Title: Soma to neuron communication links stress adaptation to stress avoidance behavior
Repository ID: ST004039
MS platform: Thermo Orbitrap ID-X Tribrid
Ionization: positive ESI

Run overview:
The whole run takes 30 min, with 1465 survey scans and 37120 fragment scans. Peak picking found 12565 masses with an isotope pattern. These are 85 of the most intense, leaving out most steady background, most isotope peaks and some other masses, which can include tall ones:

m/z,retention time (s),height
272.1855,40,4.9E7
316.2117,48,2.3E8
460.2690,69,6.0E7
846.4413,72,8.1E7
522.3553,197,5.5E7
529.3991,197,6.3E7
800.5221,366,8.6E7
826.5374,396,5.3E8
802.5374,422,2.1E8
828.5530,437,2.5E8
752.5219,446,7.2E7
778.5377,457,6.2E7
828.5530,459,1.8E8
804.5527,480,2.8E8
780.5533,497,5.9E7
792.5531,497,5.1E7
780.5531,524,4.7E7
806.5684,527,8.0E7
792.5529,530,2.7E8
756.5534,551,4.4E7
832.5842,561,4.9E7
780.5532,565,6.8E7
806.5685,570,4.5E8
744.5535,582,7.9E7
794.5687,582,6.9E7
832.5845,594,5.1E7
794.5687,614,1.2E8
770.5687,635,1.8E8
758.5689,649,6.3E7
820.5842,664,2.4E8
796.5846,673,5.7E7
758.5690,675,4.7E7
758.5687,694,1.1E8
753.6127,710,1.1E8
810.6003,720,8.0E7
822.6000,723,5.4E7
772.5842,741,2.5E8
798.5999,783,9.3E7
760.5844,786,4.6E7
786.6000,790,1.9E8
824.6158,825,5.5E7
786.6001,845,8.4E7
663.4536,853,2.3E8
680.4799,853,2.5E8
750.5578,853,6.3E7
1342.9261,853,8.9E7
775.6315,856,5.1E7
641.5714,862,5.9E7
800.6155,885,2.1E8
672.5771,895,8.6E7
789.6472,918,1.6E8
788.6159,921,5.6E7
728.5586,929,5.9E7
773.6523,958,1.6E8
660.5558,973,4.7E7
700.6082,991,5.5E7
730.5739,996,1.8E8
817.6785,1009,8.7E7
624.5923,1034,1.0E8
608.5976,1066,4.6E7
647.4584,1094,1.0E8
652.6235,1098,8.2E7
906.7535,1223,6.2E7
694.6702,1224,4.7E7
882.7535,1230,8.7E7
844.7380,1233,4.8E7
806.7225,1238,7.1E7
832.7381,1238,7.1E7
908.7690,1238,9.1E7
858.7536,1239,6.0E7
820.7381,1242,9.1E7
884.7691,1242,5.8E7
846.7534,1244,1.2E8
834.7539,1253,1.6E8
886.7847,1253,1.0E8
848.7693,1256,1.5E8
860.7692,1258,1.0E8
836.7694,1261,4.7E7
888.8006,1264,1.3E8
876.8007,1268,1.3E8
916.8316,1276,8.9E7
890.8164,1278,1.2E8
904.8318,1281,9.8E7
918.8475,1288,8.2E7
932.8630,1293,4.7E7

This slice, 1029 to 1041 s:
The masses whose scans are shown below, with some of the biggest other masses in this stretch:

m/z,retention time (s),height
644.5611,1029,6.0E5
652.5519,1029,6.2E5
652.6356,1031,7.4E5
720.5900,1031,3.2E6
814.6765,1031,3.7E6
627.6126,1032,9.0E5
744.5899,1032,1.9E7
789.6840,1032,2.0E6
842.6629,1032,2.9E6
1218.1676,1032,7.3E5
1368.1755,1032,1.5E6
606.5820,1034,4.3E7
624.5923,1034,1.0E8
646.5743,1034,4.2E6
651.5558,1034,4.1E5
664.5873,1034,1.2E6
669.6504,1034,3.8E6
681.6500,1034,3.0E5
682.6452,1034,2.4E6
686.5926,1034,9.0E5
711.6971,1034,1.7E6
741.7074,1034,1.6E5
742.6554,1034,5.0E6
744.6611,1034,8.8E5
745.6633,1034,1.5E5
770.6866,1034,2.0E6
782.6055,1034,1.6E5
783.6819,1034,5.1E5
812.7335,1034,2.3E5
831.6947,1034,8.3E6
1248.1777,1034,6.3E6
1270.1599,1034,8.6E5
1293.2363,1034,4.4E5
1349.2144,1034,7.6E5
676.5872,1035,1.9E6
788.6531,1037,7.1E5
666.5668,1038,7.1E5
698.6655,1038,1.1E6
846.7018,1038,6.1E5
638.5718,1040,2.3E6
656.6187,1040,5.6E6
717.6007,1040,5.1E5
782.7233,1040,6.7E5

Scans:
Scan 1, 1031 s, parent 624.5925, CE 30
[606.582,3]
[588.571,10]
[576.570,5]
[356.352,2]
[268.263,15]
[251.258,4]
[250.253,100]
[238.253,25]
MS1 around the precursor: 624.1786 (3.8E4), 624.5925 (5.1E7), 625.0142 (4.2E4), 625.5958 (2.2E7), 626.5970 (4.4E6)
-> C39H78NO4+; most likely C39H77NO4 as [M+H]+. No structure assigned. (p = 0.99).
Peak formulas, by exact mass:
- 238.253 = C16H32N+
- 250.253 = C17H32N+
- 268.263 = C17H34NO+
- 576.570 = C38H74NO2+ (CH4O2 lost)
- 588.571 = C39H74NO2+ (2 H2O lost)

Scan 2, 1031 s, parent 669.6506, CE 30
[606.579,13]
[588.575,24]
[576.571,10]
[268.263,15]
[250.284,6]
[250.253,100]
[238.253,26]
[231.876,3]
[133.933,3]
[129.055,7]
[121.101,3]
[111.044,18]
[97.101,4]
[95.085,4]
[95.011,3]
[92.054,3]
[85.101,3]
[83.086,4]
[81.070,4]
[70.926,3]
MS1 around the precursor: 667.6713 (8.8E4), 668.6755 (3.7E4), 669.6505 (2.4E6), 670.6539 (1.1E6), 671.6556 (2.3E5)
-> Probably Cer 41:1;O3, C41H81NO4, as [M+NH4]+. (p = 0.72).
Peak formulas, by exact mass:
- 111.044 = C6H7O2+
- 129.055 = C6H9O3+
- 238.253 = C16H32N+
- 250.253 = C17H32N+
- 268.263 = C17H34NO+
- 576.571 = C38H74NO2+
- 606.579 = C39H76NO3+

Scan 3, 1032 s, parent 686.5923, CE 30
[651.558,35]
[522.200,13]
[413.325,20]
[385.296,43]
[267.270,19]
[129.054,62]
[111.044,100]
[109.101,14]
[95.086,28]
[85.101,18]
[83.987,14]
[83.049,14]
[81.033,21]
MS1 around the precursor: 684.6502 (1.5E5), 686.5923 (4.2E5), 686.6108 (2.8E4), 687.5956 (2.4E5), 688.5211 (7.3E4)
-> C40H80NO7+; most likely C40H76O7 as [M+NH4]+. No structure assigned. (p = 0.99).
Chance of each structure for C40H76O7 [M+NH4]+:
- CCCCCCCCCCCCCCCCCC(=O)OCC(OC(=O)CCCCCCCCCCCCCCC)C1OCC(O)C1O (in silico) 0.05
- CCCCCCCCCCCCCCCCCC(=O)OC(COC(=O)CCCCCCCCCCCCCCC)C1OCC(O)C1O (in silico) 0.04
- CCCCCCCCCCCCCCCCCC(=O)OCC(O)C1OCC(OC(=O)CCCCCCCCCCCCCCC)C1O 0.04
- none of these 0.87
Peak formulas, by exact mass:
- 81.033 = C5H5O+
- 83.049 = C5H7O+
- 85.101 = C6H13+
- 95.086 = C7H11+
- 109.101 = C8H13+
- 111.044 = C6H7O2+
- 129.054 = C6H9O3+
- 413.325 = C24H45O5+

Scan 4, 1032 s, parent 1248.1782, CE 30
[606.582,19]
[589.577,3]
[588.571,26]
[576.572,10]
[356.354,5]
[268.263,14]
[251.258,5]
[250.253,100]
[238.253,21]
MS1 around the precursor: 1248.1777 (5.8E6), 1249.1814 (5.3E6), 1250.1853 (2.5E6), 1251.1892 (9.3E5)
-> Appears at about the same time as scan 1, and together they fit one molecule, C39H77NO4, as [M+H]+ there and [2M+H]+ here. So this ion is probably C78H155N2O8+.
Peak formulas, by exact mass:
- 238.253 = C16H32N+
- 250.253 = C17H32N+
- 268.263 = C17H34NO+

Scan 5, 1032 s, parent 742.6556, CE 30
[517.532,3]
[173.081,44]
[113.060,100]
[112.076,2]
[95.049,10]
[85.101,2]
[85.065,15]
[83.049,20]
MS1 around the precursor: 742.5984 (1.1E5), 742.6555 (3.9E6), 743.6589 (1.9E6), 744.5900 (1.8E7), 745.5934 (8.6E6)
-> Level 4: C44H88NO7+.
Peak formulas, by exact mass:
- 83.049 = C5H7O+
- 85.065 = C5H9O+
- 95.049 = C6H7O+
- 113.060 = C6H9O2+
- 173.081 = C8H13O4+

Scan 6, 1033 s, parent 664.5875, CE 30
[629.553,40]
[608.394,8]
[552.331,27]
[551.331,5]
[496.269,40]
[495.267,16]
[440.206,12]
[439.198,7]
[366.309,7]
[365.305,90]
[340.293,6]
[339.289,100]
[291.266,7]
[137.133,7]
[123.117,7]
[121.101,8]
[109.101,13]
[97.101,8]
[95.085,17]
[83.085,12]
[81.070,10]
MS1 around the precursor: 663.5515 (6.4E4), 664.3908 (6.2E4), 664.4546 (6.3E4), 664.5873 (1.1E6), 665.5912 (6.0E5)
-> C41H78NO5+; most likely C41H74O5 as [M+NH4]+. No structure assigned. (p = 0.98). Class: Glycerolipids.
Peak formulas, by exact mass:
- 81.070 = C6H9+
- 83.085 = C6H11+
- 95.085 = C7H11+
- 97.101 = C7H13+
- 109.101 = C8H13+
- 121.101 = C9H13+
- 123.117 = C9H15+
- 137.133 = C10H17+
- 339.289 = C21H39O3+
- 365.305 = C23H41O3+

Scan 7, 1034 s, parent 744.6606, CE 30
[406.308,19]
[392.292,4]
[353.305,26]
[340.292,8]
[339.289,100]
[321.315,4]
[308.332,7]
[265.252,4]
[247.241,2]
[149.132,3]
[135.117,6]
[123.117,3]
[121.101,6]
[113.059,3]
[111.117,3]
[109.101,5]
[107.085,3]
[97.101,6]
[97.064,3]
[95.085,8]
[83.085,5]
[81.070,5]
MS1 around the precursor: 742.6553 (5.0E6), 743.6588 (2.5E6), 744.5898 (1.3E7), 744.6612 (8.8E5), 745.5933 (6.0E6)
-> Small ions: 135.117 C10H15+, 121.101 C9H13+, 97.101 C7H13+, 95.085 C7H11+, 83.085 C6H11+, 81.070 C6H9+. No formula scored well. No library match. The spectrum may be mixed.

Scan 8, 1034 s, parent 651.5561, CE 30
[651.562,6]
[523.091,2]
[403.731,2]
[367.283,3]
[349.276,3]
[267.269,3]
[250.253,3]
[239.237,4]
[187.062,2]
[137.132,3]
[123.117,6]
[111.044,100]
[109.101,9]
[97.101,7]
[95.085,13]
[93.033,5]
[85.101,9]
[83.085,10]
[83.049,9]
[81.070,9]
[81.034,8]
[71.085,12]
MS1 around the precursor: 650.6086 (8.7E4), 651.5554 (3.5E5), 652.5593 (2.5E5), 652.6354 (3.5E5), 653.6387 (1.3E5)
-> Comes out with scan 3, and together they fit one molecule, C40H76O7, as [M+NH4]+ there and [M+H-H2O]+ here. That would make the ion C40H75O6+.
Peak formulas, by exact mass:
- 71.085 = C5H11+
- 81.034 = C5H5O+
- 81.070 = C6H9+
- 83.049 = C5H7O+
- 83.085 = C6H11+
- 85.101 = C6H13+
- 93.033 = C6H5O+
- 95.085 = C7H11+
- 97.101 = C7H13+
- 109.101 = C8H13+
- 111.044 = C6H7O2+
- 123.117 = C9H15+
- 651.562 = C40H75O6+ (precursor)

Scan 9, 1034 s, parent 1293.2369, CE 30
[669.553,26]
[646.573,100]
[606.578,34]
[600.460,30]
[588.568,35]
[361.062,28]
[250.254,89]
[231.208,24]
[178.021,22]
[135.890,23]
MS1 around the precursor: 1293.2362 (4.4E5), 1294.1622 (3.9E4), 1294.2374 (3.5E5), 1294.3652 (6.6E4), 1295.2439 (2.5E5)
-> Likely siloxane background ion. This scan alone may not settle the call. (p = 0.93)

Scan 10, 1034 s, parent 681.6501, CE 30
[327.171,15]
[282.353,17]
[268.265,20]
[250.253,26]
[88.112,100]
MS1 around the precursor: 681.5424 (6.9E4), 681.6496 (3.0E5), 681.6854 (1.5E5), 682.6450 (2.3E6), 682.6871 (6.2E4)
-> Probably Cer 42:2;O3, C42H81NO4, as [M+NH4]+. (p = 0.76) The spectrum may be mixed.
Peak formulas, by exact mass:
- 88.112 = C5H14N+
- 250.253 = C17H32N+

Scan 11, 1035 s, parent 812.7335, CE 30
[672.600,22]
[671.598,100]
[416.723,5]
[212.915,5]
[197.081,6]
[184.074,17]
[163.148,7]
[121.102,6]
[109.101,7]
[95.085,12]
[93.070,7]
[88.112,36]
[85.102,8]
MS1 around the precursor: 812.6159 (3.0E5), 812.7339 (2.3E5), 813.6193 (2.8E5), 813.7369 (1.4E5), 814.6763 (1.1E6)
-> Small ions: 163.148 C12H19+, 109.101 C8H13+, 95.085 C7H11+, 93.070 C7H9+, 88.112 C5H14N+. No formula scored well. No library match. The spectrum may be mixed.

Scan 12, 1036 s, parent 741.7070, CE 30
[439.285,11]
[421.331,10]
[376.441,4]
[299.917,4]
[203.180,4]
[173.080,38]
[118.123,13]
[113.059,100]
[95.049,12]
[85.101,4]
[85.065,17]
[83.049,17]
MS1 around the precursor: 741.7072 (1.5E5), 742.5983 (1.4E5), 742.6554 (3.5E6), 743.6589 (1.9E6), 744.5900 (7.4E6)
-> Formula only (level 4): ion C45H93N2O5+; adduct uncertain.
Peak formulas, by exact mass:
- 83.049 = C5H7O+
- 85.065 = C5H9O+
- 95.049 = C6H7O+
- 113.059 = C6H9O2+
- 118.123 = C6H16NO+
- 173.080 = C8H13O4+

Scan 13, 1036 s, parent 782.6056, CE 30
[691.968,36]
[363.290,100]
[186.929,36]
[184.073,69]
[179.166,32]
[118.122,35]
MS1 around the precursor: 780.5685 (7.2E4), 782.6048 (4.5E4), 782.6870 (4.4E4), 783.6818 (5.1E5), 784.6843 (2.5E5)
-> Best ion formula, uncertain: C45H85NO7P+. (p = 0.74). Class: Glycerophospholipids.
Peak formulas, by exact mass:
- 118.122 = C6H16NO+
- 184.073 = C5H15NO4P+
- 363.290 = C26H37N+•

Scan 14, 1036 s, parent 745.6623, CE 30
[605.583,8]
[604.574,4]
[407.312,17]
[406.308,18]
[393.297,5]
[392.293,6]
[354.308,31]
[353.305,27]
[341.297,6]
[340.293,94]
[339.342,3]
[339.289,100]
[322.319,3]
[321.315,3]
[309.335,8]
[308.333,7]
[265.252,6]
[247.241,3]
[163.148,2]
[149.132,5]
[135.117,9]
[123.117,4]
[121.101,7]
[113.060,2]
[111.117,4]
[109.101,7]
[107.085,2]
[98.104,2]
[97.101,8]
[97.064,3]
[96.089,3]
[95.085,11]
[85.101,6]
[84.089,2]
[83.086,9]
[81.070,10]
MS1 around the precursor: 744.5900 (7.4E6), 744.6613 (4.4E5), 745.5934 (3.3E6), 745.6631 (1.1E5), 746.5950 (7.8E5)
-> Small ions: 149.132 C11H17+, 135.117 C10H15+, 121.101 C9H13+, 109.101 C8H13+, 97.101 C7H13+, 95.085 C7H11+, 85.101 C6H13+, 83.086 C6H11+, 81.070 C6H9+. No formula scored well. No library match. The spectrum may be mixed.

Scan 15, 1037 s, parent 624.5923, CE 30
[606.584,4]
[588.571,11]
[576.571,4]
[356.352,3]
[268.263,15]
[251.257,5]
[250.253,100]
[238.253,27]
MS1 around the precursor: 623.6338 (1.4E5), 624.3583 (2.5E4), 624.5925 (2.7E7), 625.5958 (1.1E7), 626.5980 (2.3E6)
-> C39H78NO4+; most likely C39H77NO4 as [M+H]+. No structure assigned. (p = 0.99).
Peak formulas, by exact mass:
- 238.253 = C16H32N+
- 250.253 = C17H32N+
- 268.263 = C17H34NO+
- 576.571 = C38H74NO2+ (CH4O2 lost)
- 588.571 = C39H74NO2+ (2 H2O lost)

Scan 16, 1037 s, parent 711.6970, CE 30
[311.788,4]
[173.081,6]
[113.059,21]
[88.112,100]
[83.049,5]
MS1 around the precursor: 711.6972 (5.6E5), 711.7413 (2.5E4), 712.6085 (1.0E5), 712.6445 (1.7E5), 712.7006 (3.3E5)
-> Formula only (level 4): ion C44H91N2O4+; adduct uncertain.
Peak formulas, by exact mass:
- 83.049 = C5H7O+
- 88.112 = C5H14N+
- 113.059 = C6H9O2+
- 173.081 = C8H13O4+

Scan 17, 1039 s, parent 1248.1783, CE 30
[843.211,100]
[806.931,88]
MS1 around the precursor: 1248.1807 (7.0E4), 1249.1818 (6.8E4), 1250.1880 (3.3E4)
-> Appears at about the same time as scan 1, and the two masses fit one molecule, C39H77NO4, as [M+H]+ there and [2M+H]+ here. So this ion is probably C78H155N2O8+.

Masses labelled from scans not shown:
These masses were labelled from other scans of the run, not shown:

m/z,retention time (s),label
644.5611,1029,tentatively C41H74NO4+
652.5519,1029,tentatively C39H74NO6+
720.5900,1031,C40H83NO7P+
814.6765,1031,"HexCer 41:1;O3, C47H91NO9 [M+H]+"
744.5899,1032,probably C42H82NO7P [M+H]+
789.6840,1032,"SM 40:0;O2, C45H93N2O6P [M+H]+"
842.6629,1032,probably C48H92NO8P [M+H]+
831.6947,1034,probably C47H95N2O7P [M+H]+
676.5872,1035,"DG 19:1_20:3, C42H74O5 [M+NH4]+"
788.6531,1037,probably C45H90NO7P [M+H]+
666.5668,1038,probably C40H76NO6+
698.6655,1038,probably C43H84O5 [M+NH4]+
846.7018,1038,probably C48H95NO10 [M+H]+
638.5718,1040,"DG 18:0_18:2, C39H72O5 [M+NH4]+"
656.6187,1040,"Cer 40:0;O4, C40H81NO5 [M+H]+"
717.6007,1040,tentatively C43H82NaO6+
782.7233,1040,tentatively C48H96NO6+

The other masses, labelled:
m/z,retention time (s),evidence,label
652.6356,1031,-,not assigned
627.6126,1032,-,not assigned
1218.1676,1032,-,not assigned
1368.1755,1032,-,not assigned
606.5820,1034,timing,probably [M+H-H2O]+ of the molecule that gives 624.5923 (C39H77NO4)
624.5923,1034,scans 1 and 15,probably C39H77NO4 [M+H]+
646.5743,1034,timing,probably [M+Na]+ of the molecule that gives 624.5923 (C39H77NO4)
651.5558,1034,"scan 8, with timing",probably [M+H-H2O]+ of the molecule that gives 686.5926 (C40H76O7)
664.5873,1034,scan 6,probably C41H74O5 [M+NH4]+
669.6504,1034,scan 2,"likely Cer 41:1;O3, C41H81NO4 [M+NH4]+"
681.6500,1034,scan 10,"likely Cer 42:2;O3, C42H81NO4 [M+NH4]+ (the spectrum may be mixed)"
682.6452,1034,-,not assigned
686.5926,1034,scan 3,probably C40H76O7 [M+NH4]+
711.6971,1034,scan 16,C44H91N2O4+
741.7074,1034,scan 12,C45H93N2O5+
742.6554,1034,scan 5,C44H88NO7+
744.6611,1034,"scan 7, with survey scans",probably an isotope peak of 742.6554
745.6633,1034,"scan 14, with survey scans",probably an isotope peak of 742.6554
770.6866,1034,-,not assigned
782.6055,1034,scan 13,tentatively C45H85NO7P+
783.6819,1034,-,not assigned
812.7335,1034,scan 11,not assigned
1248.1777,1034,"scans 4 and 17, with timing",probably [2M+H]+ of the molecule that gives 624.5923 (C39H77NO4)
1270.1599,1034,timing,probably [2M+Na]+ of the molecule that gives 624.5923 (C39H77NO4)
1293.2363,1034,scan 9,probably a siloxane background ion
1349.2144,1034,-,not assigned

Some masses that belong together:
- At 1034 s, 5 masses probably come from one molecule, C39H77NO4: 624.5923 [M+H]+, 646.5743 [M+Na]+, 606.5820 [M+H-H2O]+, 1248.1777 [2M+H]+ and 1270.1599 [2M+Na]+.
- At 1034 s, 2 masses probably come from one molecule, C40H76O7: 686.5926 [M+NH4]+ and 651.5558 [M+H-H2O]+.